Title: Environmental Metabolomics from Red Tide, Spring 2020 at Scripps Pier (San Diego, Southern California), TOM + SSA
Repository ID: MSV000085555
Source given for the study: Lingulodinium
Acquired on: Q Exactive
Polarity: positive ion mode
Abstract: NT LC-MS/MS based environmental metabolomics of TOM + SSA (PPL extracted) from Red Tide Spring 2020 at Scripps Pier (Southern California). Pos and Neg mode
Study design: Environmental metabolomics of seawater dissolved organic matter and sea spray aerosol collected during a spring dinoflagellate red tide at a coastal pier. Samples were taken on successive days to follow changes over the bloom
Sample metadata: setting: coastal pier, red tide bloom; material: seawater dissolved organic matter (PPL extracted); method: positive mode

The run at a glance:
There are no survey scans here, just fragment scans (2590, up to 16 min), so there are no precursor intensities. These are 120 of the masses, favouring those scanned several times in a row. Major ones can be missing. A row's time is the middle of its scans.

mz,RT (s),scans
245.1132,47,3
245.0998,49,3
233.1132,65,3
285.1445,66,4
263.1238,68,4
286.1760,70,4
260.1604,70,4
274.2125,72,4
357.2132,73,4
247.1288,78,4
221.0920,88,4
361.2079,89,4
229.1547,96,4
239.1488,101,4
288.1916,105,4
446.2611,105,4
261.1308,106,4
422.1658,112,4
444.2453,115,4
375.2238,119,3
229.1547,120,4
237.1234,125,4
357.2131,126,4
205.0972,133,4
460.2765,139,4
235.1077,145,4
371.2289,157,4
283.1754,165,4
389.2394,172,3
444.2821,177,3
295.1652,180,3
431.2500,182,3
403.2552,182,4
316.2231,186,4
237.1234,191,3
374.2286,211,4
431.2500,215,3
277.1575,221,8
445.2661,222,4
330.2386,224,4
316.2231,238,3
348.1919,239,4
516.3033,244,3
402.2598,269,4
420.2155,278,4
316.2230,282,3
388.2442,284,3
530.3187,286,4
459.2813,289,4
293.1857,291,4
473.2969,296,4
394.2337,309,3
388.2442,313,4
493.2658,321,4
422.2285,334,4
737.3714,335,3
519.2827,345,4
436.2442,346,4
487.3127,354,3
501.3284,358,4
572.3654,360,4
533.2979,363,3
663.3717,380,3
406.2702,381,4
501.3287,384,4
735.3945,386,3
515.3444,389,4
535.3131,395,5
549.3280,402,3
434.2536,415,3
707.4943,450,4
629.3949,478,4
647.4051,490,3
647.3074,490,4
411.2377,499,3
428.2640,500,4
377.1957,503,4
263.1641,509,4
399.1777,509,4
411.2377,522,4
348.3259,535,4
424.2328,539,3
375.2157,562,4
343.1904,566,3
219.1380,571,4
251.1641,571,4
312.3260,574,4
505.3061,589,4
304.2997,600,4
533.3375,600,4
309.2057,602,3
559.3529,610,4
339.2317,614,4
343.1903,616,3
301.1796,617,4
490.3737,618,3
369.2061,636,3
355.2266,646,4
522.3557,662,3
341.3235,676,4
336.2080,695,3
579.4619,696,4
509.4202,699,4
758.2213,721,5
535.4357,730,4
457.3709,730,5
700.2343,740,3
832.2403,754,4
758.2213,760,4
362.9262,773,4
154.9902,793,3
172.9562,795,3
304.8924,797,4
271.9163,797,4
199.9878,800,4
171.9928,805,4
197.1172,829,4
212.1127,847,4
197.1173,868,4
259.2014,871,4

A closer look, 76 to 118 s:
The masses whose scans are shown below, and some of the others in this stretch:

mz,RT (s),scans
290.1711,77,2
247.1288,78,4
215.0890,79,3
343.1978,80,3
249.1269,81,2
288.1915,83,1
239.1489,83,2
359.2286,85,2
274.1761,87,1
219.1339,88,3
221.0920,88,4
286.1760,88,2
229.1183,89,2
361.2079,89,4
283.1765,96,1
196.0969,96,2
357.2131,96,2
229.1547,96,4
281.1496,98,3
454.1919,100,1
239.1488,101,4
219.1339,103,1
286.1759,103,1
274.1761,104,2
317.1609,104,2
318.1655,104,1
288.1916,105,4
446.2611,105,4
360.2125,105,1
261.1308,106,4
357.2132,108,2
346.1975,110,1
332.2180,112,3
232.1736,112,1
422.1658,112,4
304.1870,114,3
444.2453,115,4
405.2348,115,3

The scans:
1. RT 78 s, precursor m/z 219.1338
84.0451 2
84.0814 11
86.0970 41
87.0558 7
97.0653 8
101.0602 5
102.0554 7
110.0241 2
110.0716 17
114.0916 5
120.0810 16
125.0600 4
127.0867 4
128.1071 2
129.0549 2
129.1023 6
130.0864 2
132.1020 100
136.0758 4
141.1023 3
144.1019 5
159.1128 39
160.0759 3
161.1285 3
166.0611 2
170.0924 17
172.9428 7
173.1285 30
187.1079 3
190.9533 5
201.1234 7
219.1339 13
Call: C9H19N2O4+; most likely C9H18N2O4 as [M+H]+. No structure assigned. Estimated probability 0.95. Likely class: Carboxylic acids and derivatives.
Fragment ions:
219.1339 C9H19N2O4+ (precursor)
201.1234 C9H17N2O3+ (H2O lost)
173.1285 C8H17N2O2+ (CH2O2 lost)
159.1128 C7H15N2O2+ (C2H4O2 lost)
144.1019 C7H14NO2+ (C2H5NO2 lost)
132.1020 C6H14NO2+ (C3H5NO2 lost)
114.0916 C6H12NO+ (C3H7NO3 lost)
102.0554 C4H8NO2+ (C5H11NO2 lost)
101.0602 C5H9O2+ (C4H10N2O2 lost)
97.0653 C6H9O+ (C3H10N2O3 lost)
87.0558 C3H7N2O+ (C6H12O3 lost)
86.0970 C5H12N+ (C4H7NO4 lost)
84.0814 C5H10N+ (C4H9NO4 lost)
Candidates for C9H18N2O4 [M+H]+, with the chance of each:
Serylleucine, CC(C)CC(NC(=O)C(N)CO)C(=O)O, p=0.20
Ser-Ile, CCC(C)C(NC(=O)C(N)CO)C(=O)O, p=0.08
something else, p=0.72

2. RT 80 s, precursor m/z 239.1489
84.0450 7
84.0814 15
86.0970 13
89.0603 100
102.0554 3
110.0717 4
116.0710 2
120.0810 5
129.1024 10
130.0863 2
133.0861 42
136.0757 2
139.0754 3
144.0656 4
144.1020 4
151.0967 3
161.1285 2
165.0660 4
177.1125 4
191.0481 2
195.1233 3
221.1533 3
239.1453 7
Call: Low-mass fragments fit 133.0861 C6H13O3+. No formula scored well. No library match.

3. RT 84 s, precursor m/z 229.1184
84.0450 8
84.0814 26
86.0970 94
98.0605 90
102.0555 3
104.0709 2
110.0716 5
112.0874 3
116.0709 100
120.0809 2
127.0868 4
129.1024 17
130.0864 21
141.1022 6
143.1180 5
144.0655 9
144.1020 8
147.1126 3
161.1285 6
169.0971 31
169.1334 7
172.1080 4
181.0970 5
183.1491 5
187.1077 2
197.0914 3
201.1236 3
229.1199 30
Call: C10H17N2O4+; most likely C10H16N2O4 as [M+H]+. No structure assigned. Estimated probability 0.77. Likely class: Carboxylic acids and derivatives.
Fragment ions:
229.1199 C10H17N2O4+ (precursor)
181.0970 C9H13N2O2+ (CH4O2 lost)
169.0971 C8H13N2O2+ (C2H4O2 lost)
144.1020 C7H14NO2+ (C3H3NO2 lost)
144.0655 C6H10NO3+ (C4H7NO lost)
143.1180 C7H15N2O+ (C3H2O3 lost)
141.1022 C7H13N2O+ (C3H4O3 lost)
130.0864 C6H12NO2+ (C4H5NO2 lost)
116.0709 C5H10NO2+ (C5H7NO2 lost)
98.0605 C5H8NO+ (C5H9NO3 lost)
86.0970 C5H12N+ (C5H5NO4 lost)
84.0814 C5H10N+ (C5H7NO4 lost)
84.0450 C4H6NO+ (C6H11NO3 lost)

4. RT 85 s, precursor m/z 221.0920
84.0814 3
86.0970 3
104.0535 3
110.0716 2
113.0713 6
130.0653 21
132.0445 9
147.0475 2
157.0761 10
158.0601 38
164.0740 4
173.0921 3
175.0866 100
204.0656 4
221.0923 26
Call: [M+H]+ of C11H12N2O3; best candidate, uncertain: Oxindolylalanine, NC(CC1C(=O)Nc2ccccc21)C(=O)O. Estimated probability 0.64. Likely class: Indoles and derivatives.
Fragment ions:
221.0923 C11H13N2O3+ (precursor)
175.0866 C10H11N2O+ (CH2O2 lost)
158.0601 C10H8NO+ (CH5NO2 lost)
157.0761 C10H9N2+ (CH2O2 + H2O lost)
132.0445 C8H6NO+ (C3H7NO2 lost)
130.0653 C9H8N+ (C2H5NO3 lost)
113.0713 C5H9N2O+ (C6H4O2 lost)
Candidates for C11H12N2O3 [M+H]+, with the chance of each:
Oxindolylalanine, NC(CC1C(=O)Nc2ccccc21)C(=O)O, p=0.64
O=C(O)C1CC2c3ccccc3NOC2N1, p=0.04
2-(3-amino-2-oxo-3,4-dihydro-1H-quinolin-4-yl)acetic acid, NC1C(=O)Nc2ccccc2C1CC(=O)O, p=0.04
O=C(O)C1CC2(O)c3ccccc3NC2N1, p=0.03
something else, p=0.25

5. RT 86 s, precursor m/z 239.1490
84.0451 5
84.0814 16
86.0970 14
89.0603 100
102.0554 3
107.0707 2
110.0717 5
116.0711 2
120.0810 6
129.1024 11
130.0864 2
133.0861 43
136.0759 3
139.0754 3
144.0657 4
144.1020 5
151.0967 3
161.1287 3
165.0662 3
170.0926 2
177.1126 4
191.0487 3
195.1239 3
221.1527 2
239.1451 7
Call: Low-mass fragments fit 133.0861 C6H13O3+. No formula scored well. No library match.

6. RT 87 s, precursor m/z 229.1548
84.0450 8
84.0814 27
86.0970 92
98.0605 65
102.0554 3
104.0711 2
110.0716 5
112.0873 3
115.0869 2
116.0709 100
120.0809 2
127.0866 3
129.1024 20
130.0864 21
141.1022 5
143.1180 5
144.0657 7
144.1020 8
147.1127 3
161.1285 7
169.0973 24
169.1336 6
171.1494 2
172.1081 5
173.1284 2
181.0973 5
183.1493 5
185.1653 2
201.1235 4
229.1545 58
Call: C11H21N2O3+; most likely C11H20N2O3 as [M+H]+. No structure assigned. Estimated probability 0.86. Likely class: Carboxylic acids and derivatives. This scan alone may not settle the call.
Fragment ions:
229.1545 C11H21N2O3+ (precursor)
183.1493 C10H19N2O+ (CH2O2 lost)
181.0973 C9H13N2O2+
169.1336 C9H17N2O+ (C2H4O2 lost)
169.0973 C8H13N2O2+ (C3H8O lost)
161.1285 C7H17N2O2+ (C4H4O lost)
144.1020 C7H14NO2+ (C4H7NO lost)
144.0657 C6H10NO3+ (C5H11N lost)
143.1180 C7H15N2O+ (C4H6O2 lost)
141.1022 C7H13N2O+ (C4H8O2 lost)
130.0864 C6H12NO2+ (C5H9NO lost)
116.0709 C5H10NO2+ (C6H11NO lost)
98.0605 C5H8NO+ (C6H13NO2 lost)
86.0970 C5H12N+ (C6H9NO3 lost)
84.0814 C5H10N+ (C6H11NO3 lost)
84.0450 C4H6NO+ (C7H15NO2 lost)

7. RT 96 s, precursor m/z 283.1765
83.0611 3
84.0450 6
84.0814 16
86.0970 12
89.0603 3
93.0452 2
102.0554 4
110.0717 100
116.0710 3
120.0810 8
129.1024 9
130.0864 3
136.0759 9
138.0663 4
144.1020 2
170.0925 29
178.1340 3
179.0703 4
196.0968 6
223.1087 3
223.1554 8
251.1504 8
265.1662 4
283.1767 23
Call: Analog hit: Histidinyl-Leucine | CC(C)CC(NC(=O)C(N)Cc1c[nH]cn1)C(=O)O | [M+H]+ | delta +14.0157 | +CH2. Formula C13H22N4O3, [M+H]+. Most simply one more CH2 (methylated form or homolog), position undetermined. The formula is firmer than the structure.
Fragment ions:
283.1767 C13H23N4O3+ (precursor)
265.1662 C13H21N4O2+ (H2O lost)
251.1504 C12H19N4O2+ (CH4O lost)
223.1554 C11H19N4O+ (C2H4O2 lost)
178.1340 C10H16N3+ (C3H7NO3 lost)
170.0925 C7H12N3O2+ (C6H11NO lost)
144.1020 C7H14NO2+ (C6H9N3O lost)
138.0663 C6H8N3O+ (C7H15NO2 lost)
136.0759 C8H10NO+ (C5H13N3O2 lost)
130.0864 C6H12NO2+ (C7H11N3O lost)
116.0710 C5H10NO2+ (C8H13N3O lost)
110.0717 C5H8N3+ (C8H15NO3 lost)
86.0970 C5H12N+ (C8H11N3O3 lost)
84.0814 C5H10N+ (C8H13N3O3 lost)
84.0450 C4H6NO+ (C9H17N3O2 lost)
83.0611 C4H7N2+

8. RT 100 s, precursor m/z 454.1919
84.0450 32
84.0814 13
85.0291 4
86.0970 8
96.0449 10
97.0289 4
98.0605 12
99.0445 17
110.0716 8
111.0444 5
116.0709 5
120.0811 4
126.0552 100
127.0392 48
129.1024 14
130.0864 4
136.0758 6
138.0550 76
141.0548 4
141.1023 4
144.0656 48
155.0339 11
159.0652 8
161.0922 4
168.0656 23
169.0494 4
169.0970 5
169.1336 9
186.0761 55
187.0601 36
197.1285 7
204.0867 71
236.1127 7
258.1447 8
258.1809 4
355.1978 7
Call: C18H32NO12+; most likely C18H31NO12 as [M+H]+. No structure assigned. Estimated probability 0.98. Likely class: Organooxygen compounds.
Fragment ions:
236.1127 C9H18NO6+
204.0867 C8H14NO5+
187.0601 C8H11O5+
186.0761 C8H12NO4+
169.0494 C8H9O4+
168.0656 C8H10NO3+
159.0652 C7H11O4+
155.0339 C7H7O4+
144.0656 C6H10NO3+
141.0548 C7H9O3+
138.0550 C7H8NO2+
136.0758 C8H10NO+
127.0392 C6H7O3+
126.0552 C6H8NO2+
116.0709 C5H10NO2+
111.0444 C6H7O2+
99.0445 C5H7O2+
98.0605 C5H8NO+
96.0449 C5H6NO+
86.0970 C5H12N+
85.0291 C4H5O2+
84.0814 C5H10N+
84.0450 C4H6NO+

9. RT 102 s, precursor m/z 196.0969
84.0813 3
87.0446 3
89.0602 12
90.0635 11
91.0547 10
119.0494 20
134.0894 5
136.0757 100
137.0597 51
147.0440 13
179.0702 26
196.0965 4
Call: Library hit: Tyrosine methyl ester; C10H13NO3; [M+H]+; O(C)C(=O)C(N)Cc1ccc(O)cc1. (Organic acids and derivatives / Carboxylic acids and derivatives).
Fragment ions:
196.0965 C10H14NO3+ (precursor)
179.0702 C10H11O3+ (NH3 lost)
147.0440 C9H7O2+
137.0597 C8H9O2+ (C2H5NO lost)
136.0757 C8H10NO+ tyrosine immonium
119.0494 C8H7O+ (C2H7NO2 lost)
91.0547 C7H7+ benzyl/tropylium

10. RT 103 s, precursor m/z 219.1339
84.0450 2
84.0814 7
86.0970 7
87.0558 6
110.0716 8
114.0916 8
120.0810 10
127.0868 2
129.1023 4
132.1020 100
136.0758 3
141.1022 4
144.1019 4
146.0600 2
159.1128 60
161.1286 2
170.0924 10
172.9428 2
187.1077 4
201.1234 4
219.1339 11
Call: Ion formula C9H19N2O4+; adduct and structure open. Estimated probability 1.00. Likely class: Carboxylic acids and derivatives.
Fragment ions:
219.1339 C9H19N2O4+ (precursor)
201.1234 C9H17N2O3+ (H2O lost)
187.1077 C8H15N2O3+ (CH4O lost)
159.1128 C7H15N2O2+ (C2H4O2 lost)
144.1019 C7H14NO2+ (C2H5NO2 lost)
141.1022 C7H13N2O+ (C2H6O3 lost)
132.1020 C6H14NO2+ (C3H5NO2 lost)
114.0916 C6H12NO+ (C3H7NO3 lost)
87.0558 C3H7N2O+ (C6H12O3 lost)
86.0970 C5H12N+ (C4H7NO4 lost)
84.0814 C5H10N+ (C4H9NO4 lost)

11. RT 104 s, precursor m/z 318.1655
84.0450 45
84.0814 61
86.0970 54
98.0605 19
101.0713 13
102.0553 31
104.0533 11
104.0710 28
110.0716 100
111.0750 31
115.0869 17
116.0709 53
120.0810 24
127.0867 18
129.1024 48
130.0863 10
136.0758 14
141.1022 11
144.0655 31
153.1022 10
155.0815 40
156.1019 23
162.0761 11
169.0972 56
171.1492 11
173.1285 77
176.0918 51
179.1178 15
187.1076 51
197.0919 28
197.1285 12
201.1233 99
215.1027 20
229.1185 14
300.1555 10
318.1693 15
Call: C13H24N3O6+; most likely C13H23N3O6 as [M+H]+. No structure assigned. This scan alone may not settle the call. Estimated probability 0.85.
Fragment ions:
318.1693 C13H24N3O6+ (precursor)
300.1555 C13H22N3O5+ (H2O lost)
229.1185 C10H17N2O4+ (C3H7NO2 lost)
215.1027 C9H15N2O4+ (C4H9NO2 lost)
201.1233 C9H17N2O3+ (C4H7NO3 lost)
197.1285 C10H17N2O2+ (C3H7NO4 lost)
197.0919 C9H13N2O3+ (C4H11NO3 lost)
187.1076 C8H15N2O3+ (C5H9NO3 lost)
179.1178 C10H15N2O+ (C3H9NO5 lost)
176.0918 C7H14NO4+ (C6H10N2O2 lost)
173.1285 C8H17N2O2+ (C5H7NO4 lost)
171.1492 C9H19N2O+ (C4H5NO5 lost)
169.0972 C8H13N2O2+ (C5H11NO4 lost)
162.0761 C6H12NO4+ (C7H12N2O2 lost)
156.1019 C8H14NO2+ (C5H10N2O4 lost)
155.0815 C7H11N2O2+ (C6H13NO4 lost)
153.1022 C8H13N2O+ (C5H11NO5 lost)
144.0655 C6H10NO3+ (C7H14N2O3 lost)
141.1022 C7H13N2O+ (C6H11NO5 lost)
136.0758 C8H10NO+ (C5H14N2O5 lost)
130.0863 C6H12NO2+ (C7H12N2O4 lost)
127.0867 C6H11N2O+ (C7H13NO5 lost)
116.0709 C5H10NO2+
115.0869 C5H11N2O+
110.0716 C5H8N3+
104.0710 C4H10NO2+
102.0553 C4H8NO2+
101.0713 C4H9N2O+
98.0605 C5H8NO+
86.0970 C5H12N+
84.0814 C5H10N+
84.0450 C4H6NO+
Candidates for C13H23N3O6 [M+H]+, with the chance of each:
Leu-Gly-Glu, CC(C)CC(N)C(=O)NCC(=O)NC(CCC(=O)O)C(=O)O, p=0.08
Ile-Gly-Glu, CCC(C)C(N)C(=O)NCC(=O)NC(CCC(=O)O)C(=O)O, p=0.03
something else, p=0.89

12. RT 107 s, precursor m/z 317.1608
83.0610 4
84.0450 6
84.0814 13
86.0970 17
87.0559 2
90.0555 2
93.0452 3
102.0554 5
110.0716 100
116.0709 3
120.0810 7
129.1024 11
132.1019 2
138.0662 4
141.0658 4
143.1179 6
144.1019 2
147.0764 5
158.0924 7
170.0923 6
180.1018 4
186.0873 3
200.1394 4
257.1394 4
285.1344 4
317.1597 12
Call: C16H21N4O3+; most likely C16H20N4O3 as [M+H]+. No structure assigned. Estimated probability 0.94. Likely class: Carboxylic acids and derivatives.
Fragment ions:
317.1597 C16H21N4O3+ (precursor)
257.1394 C14H17N4O+ (C2H4O2 lost)
170.0923 C7H12N3O2+ (C9H9NO lost)
158.0924 C6H12N3O2+ (C10H9NO lost)
147.0764 C5H11N2O3+ (C11H10N2 lost)
143.1179 C7H15N2O+ (C9H6N2O2 lost)
110.0716 C5H8N3+
102.0554 C4H8NO2+
86.0970 C5H12N+
84.0814 C5H10N+
84.0450 C4H6NO+
83.0610 C4H7N2+
Candidates for C16H20N4O3 [M+H]+, with the chance of each:
COC(=O)C(Cc1ccccc1)NC(=O)C(N)Cc1cnc[nH]1 (in silico), p=0.12
something else, p=0.88

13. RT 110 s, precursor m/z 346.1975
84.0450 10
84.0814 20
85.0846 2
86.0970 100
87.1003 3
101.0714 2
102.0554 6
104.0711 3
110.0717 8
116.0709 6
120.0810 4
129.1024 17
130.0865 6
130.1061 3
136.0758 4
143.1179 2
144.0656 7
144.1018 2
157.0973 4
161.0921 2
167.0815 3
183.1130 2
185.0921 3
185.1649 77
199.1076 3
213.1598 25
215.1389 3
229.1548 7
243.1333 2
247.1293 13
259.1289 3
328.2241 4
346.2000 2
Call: C15H28N3O6+; most likely C15H27N3O6 as [M+H]+. No structure assigned. Estimated probability 0.95. Likely class: Polypeptides.
Fragment ions:
346.2000 C15H28N3O6+ (precursor)
247.1293 C10H19N2O5+ (C5H9NO lost)
229.1548 C11H21N2O3+ (C4H7NO3 lost)
213.1598 C11H21N2O2+ (C4H7NO4 lost)
185.1649 C10H21N2O+ (C5H7NO5 lost)
157.0973 C7H13N2O2+ (C8H15NO4 lost)
144.0656 C6H10NO3+
130.0865 C6H12NO2+
116.0709 C5H10NO2+
110.0717 C5H8N3+
102.0554 C4H8NO2+
86.0970 C5H12N+
84.0814 C5H10N+
84.0450 C4H6NO+

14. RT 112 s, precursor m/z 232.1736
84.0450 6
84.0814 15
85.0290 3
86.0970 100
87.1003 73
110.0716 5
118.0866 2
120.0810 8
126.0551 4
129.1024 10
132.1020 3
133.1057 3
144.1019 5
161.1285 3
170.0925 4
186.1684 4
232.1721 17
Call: Tentatively H-Ile-Val-OH, CCC(C)C(N)C(=O)NC(C(=O)O)C(C)C or a related isomer (C11H22N2O3, [M+H]+). Estimated probability 0.54. Likely class: Carboxylic acids and derivatives. The selected precursor is its M+1 isotope peak.

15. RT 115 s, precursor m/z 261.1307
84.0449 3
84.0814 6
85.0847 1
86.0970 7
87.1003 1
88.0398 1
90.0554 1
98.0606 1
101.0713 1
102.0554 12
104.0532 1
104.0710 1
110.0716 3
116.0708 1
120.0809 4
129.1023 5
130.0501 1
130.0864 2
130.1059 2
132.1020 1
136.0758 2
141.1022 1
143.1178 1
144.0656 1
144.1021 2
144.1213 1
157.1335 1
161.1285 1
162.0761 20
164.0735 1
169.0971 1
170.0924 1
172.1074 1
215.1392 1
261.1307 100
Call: Low-mass fragments fit 144.1021 C7H14NO2+, 143.1178 C7H15N2O+, 136.0758 C8H10NO+, 130.0864 C6H12NO2+, 116.0708 C5H10NO2+, 110.0716 C5H8N3+, 102.0554 C4H8NO2+. No formula scored well. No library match.

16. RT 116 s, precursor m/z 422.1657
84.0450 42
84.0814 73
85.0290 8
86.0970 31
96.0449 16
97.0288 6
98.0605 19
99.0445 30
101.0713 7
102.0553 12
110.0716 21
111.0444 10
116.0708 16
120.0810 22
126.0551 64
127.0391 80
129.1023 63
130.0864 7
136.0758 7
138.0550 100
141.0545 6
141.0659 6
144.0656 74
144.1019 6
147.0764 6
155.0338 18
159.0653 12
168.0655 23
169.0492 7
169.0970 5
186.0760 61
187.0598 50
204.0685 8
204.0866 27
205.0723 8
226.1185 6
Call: Ion formula C17H28NO11+; adduct and structure open. Estimated probability 1.00. Likely class: Organooxygen compounds.
Fragment ions:
204.0866 C8H14NO5+
187.0598 C8H11O5+
186.0760 C8H12NO4+
169.0492 C8H9O4+
168.0655 C8H10NO3+
159.0653 C7H11O4+
155.0338 C7H7O4+
144.1019 C7H14NO2+
144.0656 C6H10NO3+
141.0545 C7H9O3+
138.0550 C7H8NO2+
136.0758 C8H10NO+
130.0864 C6H12NO2+
127.0391 C6H7O3+
126.0551 C6H8NO2+
116.0708 C5H10NO2+
111.0444 C6H7O2+
102.0553 C4H8NO2+
99.0445 C5H7O2+
98.0605 C5H8NO+
97.0288 C5H5O2+
96.0449 C5H6NO+
86.0970 C5H12N+
85.0290 C4H5O2+
84.0814 C5H10N+
84.0450 C4H6NO+

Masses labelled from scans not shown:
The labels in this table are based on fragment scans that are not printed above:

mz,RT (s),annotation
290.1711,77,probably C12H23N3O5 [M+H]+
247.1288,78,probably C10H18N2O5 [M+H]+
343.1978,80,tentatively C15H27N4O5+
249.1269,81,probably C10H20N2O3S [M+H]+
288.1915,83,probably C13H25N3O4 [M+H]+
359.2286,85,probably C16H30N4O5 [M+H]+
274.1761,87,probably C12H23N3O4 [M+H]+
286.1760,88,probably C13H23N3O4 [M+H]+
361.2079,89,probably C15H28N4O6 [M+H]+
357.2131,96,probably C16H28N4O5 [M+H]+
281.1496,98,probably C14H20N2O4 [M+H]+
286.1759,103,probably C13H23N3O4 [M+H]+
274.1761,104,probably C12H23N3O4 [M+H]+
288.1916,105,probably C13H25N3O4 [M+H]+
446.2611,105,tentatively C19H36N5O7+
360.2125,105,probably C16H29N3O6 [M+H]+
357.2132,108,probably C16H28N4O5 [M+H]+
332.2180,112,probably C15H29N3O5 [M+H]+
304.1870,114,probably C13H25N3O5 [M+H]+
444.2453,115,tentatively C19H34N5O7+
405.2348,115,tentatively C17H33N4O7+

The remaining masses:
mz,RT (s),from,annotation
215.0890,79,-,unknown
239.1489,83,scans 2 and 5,unknown
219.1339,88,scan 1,probably C9H18N2O4 [M+H]+
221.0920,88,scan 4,"tentatively Oxindolylalanine, C11H12N2O3 [M+H]+"
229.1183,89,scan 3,probably C10H16N2O4 [M+H]+
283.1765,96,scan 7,probably C13H22N4O3 [M+H]+
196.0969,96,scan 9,"putatively Tyrosine methyl ester, C10H13NO3 [M+H]+"
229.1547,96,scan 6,probably C11H20N2O3 [M+H]+
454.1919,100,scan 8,probably C18H31NO12 [M+H]+
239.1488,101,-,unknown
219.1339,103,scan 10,C9H19N2O4+
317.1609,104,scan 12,probably C16H20N4O3 [M+H]+
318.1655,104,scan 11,probably C13H23N3O6 [M+H]+
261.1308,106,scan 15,unknown
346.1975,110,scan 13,probably C15H27N3O6 [M+H]+
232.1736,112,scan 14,perhaps an isotope peak of C11H23N2O3+
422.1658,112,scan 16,C17H28NO11+